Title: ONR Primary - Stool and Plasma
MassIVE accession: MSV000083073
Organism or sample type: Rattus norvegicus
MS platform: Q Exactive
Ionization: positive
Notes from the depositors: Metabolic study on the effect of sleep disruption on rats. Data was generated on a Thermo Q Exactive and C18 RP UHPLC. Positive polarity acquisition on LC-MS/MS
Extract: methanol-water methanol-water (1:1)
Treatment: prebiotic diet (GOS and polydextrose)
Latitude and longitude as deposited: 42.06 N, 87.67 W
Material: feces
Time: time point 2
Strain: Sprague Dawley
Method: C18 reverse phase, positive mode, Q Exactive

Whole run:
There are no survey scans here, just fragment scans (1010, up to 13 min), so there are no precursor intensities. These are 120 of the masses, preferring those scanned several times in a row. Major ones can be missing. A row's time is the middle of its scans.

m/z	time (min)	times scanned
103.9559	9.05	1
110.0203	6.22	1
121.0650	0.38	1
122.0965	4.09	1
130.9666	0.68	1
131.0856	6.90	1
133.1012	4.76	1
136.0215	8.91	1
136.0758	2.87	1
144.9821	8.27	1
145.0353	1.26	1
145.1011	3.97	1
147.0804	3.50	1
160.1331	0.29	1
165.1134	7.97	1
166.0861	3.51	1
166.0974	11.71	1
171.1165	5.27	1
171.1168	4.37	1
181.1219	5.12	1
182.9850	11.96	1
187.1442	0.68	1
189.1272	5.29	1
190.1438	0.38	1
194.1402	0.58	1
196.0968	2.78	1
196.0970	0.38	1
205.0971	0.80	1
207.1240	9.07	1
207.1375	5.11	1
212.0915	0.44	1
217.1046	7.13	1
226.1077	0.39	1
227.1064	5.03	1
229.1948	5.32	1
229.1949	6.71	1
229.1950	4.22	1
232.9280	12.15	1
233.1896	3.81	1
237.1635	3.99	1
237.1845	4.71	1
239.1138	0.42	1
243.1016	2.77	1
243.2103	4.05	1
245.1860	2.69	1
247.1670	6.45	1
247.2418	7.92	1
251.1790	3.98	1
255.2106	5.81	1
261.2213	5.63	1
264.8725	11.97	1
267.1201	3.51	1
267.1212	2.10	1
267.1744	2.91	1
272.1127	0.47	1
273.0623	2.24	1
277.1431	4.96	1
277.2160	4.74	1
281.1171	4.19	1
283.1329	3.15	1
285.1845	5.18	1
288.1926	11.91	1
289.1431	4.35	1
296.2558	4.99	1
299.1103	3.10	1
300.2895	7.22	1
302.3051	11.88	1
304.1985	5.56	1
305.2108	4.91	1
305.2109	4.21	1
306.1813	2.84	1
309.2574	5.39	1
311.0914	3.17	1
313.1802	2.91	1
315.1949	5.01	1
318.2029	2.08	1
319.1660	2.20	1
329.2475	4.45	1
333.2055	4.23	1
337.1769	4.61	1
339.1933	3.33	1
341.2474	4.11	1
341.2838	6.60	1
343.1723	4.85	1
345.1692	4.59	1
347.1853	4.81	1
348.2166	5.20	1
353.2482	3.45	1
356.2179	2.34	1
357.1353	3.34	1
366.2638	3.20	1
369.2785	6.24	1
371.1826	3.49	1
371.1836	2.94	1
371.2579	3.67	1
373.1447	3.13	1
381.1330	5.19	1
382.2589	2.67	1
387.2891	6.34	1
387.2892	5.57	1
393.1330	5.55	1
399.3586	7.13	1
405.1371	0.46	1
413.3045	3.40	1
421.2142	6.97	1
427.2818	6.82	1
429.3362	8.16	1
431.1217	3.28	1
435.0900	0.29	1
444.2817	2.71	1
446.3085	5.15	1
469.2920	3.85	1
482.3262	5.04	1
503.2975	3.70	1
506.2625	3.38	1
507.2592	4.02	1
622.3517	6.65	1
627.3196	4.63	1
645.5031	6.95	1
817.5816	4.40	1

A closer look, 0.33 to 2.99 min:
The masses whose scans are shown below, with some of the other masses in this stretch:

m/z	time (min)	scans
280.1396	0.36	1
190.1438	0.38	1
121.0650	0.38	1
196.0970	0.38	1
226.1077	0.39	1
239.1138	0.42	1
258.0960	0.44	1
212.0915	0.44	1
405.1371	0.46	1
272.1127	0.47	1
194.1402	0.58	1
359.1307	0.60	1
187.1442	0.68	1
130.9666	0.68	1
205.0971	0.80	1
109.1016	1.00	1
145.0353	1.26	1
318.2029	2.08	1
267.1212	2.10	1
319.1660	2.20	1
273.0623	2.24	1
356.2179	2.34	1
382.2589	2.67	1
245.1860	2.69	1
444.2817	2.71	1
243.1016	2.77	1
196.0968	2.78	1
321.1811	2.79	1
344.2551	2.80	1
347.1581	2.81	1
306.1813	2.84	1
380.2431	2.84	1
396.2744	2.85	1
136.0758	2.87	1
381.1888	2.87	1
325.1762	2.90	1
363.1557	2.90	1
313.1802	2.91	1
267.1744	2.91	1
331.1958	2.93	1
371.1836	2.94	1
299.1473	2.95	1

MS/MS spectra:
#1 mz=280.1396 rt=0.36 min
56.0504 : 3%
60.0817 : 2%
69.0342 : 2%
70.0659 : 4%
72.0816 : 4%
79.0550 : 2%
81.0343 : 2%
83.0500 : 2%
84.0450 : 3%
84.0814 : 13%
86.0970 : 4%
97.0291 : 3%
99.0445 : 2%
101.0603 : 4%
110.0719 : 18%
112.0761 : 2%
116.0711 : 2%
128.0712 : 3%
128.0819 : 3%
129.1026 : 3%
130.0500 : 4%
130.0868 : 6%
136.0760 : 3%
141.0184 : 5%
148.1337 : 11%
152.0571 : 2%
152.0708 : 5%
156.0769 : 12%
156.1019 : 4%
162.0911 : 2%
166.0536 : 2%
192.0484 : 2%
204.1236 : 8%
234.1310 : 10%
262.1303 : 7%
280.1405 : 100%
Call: Best ion formula, uncertain: C11H22NO7+. Confidence 0.54.
Peak formulas, by exact mass: 280.1405 = C11H22NO7+ (precursor); 204.1236 = C9H18NO4+ (loss of C2H4O3); 162.0911 = C10H12NO+; 156.1019 = C8H14NO2+; 152.0708 = C8H10NO2+; 148.1337 = C7H18NO2+; 141.0184 = C6H5O4+; 136.0760 = C8H10NO+; 130.0868 = C6H12NO2+; 130.0500 = C5H8NO3+; 128.0712 = C6H10NO2+; 116.0711 = C5H10NO2+; 101.0603 = C5H9O2+; 99.0445 = C5H7O2+; 97.0291 = C5H5O2+; 86.0970 = C5H12N+; 84.0814 = C5H10N+; 84.0450 = C4H6NO+; 83.0500 = C5H7O+; 81.0343 = C5H5O+; 79.0550 = C6H7+; 72.0816 = C4H10N+; 70.0659 = C4H8N+; 69.0342 = C4H5O+; 60.0817 = C3H10N+; 56.0504 = C3H6N+

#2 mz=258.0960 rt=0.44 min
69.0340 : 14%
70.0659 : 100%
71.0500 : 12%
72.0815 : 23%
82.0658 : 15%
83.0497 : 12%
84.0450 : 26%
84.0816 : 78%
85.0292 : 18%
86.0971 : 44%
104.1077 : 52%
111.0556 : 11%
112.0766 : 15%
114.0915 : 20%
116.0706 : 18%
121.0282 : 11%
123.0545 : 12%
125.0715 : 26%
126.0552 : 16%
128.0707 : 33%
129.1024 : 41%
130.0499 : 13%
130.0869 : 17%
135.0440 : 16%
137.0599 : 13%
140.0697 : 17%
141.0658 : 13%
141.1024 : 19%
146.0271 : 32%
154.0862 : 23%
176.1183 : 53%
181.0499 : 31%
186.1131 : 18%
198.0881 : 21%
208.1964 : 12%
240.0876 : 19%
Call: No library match. No formula scored well. Precursor loses C5H8O4 to 126.0552. Low-mass fragments fit 154.0862 C8H12NO2+, 141.0658 C6H9N2O2+, 130.0869 C6H12NO2+, 130.0499 C5H8NO3+, 128.0707 C6H10NO2+, 126.0552 C6H8NO2+, 125.0715 C6H9N2O+, 121.0282 C7H5O2+, 116.0706 C5H10NO2+, 114.0915 C6H12NO+, 111.0556 C5H7N2O+, 104.1077 C5H14NO+, 86.0971 C5H12N+, 84.0450 C4H6NO+, 83.0497 C5H7O+, 82.0658 C5H8N+, 69.0340 C4H5O+.

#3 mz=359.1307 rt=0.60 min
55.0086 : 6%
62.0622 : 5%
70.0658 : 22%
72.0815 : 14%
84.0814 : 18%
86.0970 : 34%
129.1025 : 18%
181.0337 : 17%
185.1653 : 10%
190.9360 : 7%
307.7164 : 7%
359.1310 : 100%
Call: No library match. No formula scored well. Low-mass fragments fit 129.1025 C6H13N2O+, 86.0970 C5H12N+, 84.0814 C5H10N+.

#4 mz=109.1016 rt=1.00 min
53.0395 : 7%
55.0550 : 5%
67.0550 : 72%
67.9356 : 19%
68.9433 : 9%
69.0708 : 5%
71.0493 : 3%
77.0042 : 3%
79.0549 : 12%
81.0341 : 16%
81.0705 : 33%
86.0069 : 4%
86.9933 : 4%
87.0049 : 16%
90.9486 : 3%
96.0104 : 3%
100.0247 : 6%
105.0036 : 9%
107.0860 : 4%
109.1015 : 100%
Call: Composition C8H13+; not identified further. This scan alone may not settle the call. Confidence 0.96.
Peak formulas, by exact mass: 109.1015 = C8H13+ (precursor); 81.0705 = C6H9+ (loss of C2H4); 79.0549 = C6H7+ (loss of C2H6); 69.0708 = C5H9+ (loss of C3H4); 67.0550 = C5H7+ (loss of C3H6); 55.0550 = C4H7+ (loss of C4H6); 53.0395 = C4H5+ (loss of C4H8)

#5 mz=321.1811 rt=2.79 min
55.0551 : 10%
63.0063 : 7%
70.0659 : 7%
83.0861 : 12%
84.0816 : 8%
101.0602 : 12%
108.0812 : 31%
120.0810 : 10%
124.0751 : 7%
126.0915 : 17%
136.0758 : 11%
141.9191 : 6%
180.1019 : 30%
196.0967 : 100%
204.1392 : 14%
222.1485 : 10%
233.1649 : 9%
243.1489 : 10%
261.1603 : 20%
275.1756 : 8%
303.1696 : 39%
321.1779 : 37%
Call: Best ion formula, uncertain: C17H25N2O4+. Confidence 0.81.
Peak formulas, by exact mass: 321.1779 = C17H25N2O4+ (precursor); 275.1756 = C16H23N2O2+ (loss of CH2O2); 261.1603 = C15H21N2O2+ (loss of C2H4O2); 243.1489 = C15H19N2O+ (loss of C2H6O3); 233.1649 = C14H21N2O+ (loss of C3H4O3); 222.1485 = C13H20NO2+ (loss of C4H5NO2); 204.1392 = C13H18NO+; 196.0967 = C10H14NO3+; 180.1019 = C10H14NO2+; 136.0758 = C8H10NO+; 126.0915 = C7H12NO+; 124.0751 = C7H10NO+; 120.0810 = C8H10N+; 108.0812 = C7H10N+; 101.0602 = C5H9O2+; 84.0816 = C5H10N+; 83.0861 = C6H11+; 70.0659 = C4H8N+; 55.0551 = C4H7+

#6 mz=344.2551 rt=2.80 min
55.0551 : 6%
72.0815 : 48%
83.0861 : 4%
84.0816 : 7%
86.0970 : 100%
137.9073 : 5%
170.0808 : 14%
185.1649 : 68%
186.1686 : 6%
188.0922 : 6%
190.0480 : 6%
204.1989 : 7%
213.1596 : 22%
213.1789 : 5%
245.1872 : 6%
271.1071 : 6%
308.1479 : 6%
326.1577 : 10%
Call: C17H34N3O4+; most likely C17H33N3O4 as [M+H]+. No structure assigned. Confidence 0.96. Likely class: Polypeptides.
Peak formulas, by exact mass: 245.1872 = C12H25N2O3+ (loss of C5H9NO); 213.1596 = C11H21N2O2+; 188.0922 = C8H14NO4+; 185.1649 = C10H21N2O+; 170.0808 = C8H12NO3+; 86.0970 = C5H12N+; 84.0816 = C5H10N+; 83.0861 = C6H11+; 72.0815 = C4H10N+; 55.0551 = C4H7+
Chance of each structure for C17H33N3O4 [M+H]+: Val-Ile-Ile, CCC(C)C(NC(=O)C(NC(=O)C(N)C(C)C)C(C)CC)C(=O)O 6%; Val-Ile-Leu, CCC(C)C(NC(=O)C(N)C(C)C)C(=O)NC(CC(C)C)C(=O)O 4%; Val-Leu-Ile, CCC(C)C(NC(=O)C(CC(C)C)NC(=O)C(N)C(C)C)C(=O)O 3%; other 87%

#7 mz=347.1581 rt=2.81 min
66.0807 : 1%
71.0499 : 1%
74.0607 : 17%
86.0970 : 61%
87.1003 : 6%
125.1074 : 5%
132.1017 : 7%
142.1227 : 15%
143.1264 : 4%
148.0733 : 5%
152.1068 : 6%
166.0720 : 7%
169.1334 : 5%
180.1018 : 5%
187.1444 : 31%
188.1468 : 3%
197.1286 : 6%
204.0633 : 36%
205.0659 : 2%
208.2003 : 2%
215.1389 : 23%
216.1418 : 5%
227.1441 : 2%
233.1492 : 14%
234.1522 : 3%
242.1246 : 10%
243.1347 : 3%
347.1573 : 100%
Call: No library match. No formula scored well. Low-mass fragments fit 152.1068 C9H14NO+, 142.1227 C8H16NO+, 132.1017 C6H14NO2+, 125.1074 C7H13N2+, 86.0970 C5H12N+.

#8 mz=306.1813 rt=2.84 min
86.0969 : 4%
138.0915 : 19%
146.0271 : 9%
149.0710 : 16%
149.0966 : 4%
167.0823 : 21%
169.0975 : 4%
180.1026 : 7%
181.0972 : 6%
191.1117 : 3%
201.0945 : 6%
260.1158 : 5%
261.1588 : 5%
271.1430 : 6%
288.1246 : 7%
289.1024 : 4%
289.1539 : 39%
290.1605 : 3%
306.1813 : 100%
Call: Best ion formula, uncertain: C16H24N3O3+. Confidence 0.81.
Peak formulas, by exact mass: 306.1813 = C16H24N3O3+ (precursor); 260.1158 = C14H16N2O3+•; 181.0972 = C9H13N2O2+; 180.1026 = C10H14NO2+; 169.0975 = C8H13N2O2+; 167.0823 = C8H11N2O2+; 149.0966 = C10H13O+; 149.0710 = C8H9N2O+; 138.0915 = C8H12NO+; 86.0969 = C5H12N+

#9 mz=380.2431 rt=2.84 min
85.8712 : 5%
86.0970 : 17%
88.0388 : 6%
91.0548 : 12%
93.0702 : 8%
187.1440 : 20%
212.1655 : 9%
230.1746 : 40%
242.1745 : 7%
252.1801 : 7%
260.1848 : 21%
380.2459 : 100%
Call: Best ion formula, uncertain: C21H34NO5+. This scan alone may not settle the call. Confidence 0.78.
Peak formulas, by exact mass: 380.2459 = C21H34NO5+ (precursor); 252.1801 = C11H26NO5+; 230.1746 = C12H24NO3+; 212.1655 = C12H22NO2+; 93.0702 = C7H9+; 91.0548 = C7H7+; 88.0388 = C3H6NO2+; 86.0970 = C5H12N+

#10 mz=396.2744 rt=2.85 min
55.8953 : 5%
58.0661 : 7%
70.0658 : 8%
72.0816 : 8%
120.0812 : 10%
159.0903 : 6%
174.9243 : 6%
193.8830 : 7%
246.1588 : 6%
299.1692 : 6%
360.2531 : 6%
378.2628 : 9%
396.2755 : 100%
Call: Best ion formula, uncertain: C22H38NO5+.

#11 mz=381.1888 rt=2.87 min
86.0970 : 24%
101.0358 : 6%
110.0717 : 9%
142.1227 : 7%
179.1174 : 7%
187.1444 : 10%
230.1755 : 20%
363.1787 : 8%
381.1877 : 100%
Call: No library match. Tentative formulas, best first: C16H25N6O5+ 0.22. Precursor loses H2O to 363.1787. Low-mass fragments fit 142.1227 C8H16NO+, 110.0717 C5H8N3+, 86.0970 C5H12N+.

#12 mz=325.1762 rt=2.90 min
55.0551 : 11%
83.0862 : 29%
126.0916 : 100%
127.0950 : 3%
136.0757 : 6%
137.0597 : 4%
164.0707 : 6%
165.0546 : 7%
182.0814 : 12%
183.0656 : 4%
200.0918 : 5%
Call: Best ion formula, uncertain: C16H25N2O5+. Confidence 0.58.
Peak formulas, by exact mass: 200.0918 = C9H14NO4+; 183.0656 = C9H11O4+; 182.0814 = C9H12NO3+; 165.0546 = C9H9O3+; 164.0707 = C9H10NO2+; 136.0757 = C8H10NO+; 126.0916 = C7H12NO+; 83.0862 = C6H11+; 55.0551 = C4H7+

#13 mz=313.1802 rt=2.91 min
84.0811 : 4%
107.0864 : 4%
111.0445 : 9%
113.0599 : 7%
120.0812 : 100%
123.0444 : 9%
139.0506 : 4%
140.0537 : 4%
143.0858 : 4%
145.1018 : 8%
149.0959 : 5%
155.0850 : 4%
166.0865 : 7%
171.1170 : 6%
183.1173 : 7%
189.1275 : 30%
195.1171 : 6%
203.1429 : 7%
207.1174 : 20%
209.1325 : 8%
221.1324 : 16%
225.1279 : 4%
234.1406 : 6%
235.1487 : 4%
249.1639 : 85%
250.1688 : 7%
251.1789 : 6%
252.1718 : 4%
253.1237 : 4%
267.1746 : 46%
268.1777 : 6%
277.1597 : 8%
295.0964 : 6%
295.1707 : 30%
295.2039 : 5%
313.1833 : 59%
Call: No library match. No formula scored well. Precursor loses H2O to 295.1707, CH2O2 to 267.1746, CH2O2 + H2O to 249.1639. Low-mass fragments fit 171.1170 C13H15+, 145.1018 C11H13+, 123.0444 C7H7O2+, 120.0812 C8H10N+, 113.0599 C6H9O2+, 111.0445 C6H7O2+.

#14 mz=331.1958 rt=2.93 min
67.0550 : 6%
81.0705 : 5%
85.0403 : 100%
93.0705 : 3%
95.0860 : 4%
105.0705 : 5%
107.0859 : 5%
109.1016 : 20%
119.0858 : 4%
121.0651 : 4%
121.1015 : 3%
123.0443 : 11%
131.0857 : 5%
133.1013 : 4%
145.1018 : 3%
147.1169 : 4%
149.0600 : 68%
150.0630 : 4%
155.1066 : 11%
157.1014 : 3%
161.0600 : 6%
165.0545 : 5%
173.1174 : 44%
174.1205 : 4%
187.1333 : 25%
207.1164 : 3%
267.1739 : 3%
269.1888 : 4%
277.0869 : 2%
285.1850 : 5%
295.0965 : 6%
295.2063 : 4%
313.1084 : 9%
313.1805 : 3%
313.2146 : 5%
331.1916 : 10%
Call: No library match. No formula scored well. Low-mass fragments fit 173.1174 C9H17O3+, 123.0443 C7H7O2+, 109.1016 C8H13+, 105.0705 C8H9+, 85.0403 C3H5N2O+.

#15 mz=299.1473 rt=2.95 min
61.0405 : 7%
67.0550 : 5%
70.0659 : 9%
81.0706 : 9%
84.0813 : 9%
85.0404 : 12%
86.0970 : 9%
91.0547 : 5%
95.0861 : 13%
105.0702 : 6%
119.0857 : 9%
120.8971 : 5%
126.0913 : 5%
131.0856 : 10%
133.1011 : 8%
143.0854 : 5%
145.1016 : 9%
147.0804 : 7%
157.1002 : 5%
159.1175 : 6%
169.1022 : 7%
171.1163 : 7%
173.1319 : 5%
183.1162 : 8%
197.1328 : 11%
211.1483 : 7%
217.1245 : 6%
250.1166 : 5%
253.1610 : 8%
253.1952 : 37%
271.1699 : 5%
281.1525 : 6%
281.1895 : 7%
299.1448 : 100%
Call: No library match. No formula scored well. Low-mass fragments fit 159.1175 C12H15+, 147.0804 C10H11O+, 145.1016 C11H13+, 143.0854 C11H11+, 133.1011 C10H13+, 131.0856 C10H11+, 126.0913 C7H12NO+, 119.0857 C9H11+, 105.0702 C8H9+, 95.0861 C7H11+, 91.0547 C7H7+, 86.0970 C5H12N+, 84.0813 C5H10N+.

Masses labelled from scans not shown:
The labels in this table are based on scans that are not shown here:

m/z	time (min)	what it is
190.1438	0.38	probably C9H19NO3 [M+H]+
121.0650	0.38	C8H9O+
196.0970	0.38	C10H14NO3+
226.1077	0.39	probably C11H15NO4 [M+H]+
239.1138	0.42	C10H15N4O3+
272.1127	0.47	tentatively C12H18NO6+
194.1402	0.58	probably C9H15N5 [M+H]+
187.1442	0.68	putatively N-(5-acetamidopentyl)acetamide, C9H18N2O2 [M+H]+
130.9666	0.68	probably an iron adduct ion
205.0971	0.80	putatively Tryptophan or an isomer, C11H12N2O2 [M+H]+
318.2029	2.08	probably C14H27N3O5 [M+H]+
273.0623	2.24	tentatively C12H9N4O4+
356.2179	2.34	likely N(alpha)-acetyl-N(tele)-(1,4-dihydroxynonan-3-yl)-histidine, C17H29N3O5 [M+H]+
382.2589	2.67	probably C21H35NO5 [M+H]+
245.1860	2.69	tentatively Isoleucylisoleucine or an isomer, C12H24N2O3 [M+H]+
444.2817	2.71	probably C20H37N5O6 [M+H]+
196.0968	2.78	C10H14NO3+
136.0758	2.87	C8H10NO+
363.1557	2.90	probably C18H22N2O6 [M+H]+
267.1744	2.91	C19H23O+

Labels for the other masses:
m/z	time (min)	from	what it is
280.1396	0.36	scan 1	tentatively C11H22NO7+
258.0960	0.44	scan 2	unknown
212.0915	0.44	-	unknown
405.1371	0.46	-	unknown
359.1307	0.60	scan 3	unknown
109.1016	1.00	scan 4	probably C8H13+
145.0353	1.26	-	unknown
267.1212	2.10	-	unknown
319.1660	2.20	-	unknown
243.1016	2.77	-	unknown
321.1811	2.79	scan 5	tentatively C17H25N2O4+
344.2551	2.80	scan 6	probably C17H33N3O4 [M+H]+
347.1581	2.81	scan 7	unknown
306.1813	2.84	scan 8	tentatively C16H24N3O3+
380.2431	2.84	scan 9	tentatively C21H34NO5+
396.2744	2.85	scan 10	tentatively C22H38NO5+
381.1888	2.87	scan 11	unknown
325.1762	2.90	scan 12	tentatively C16H25N2O5+
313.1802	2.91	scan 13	unknown
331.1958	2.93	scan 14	unknown
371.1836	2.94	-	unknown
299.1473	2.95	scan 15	unknown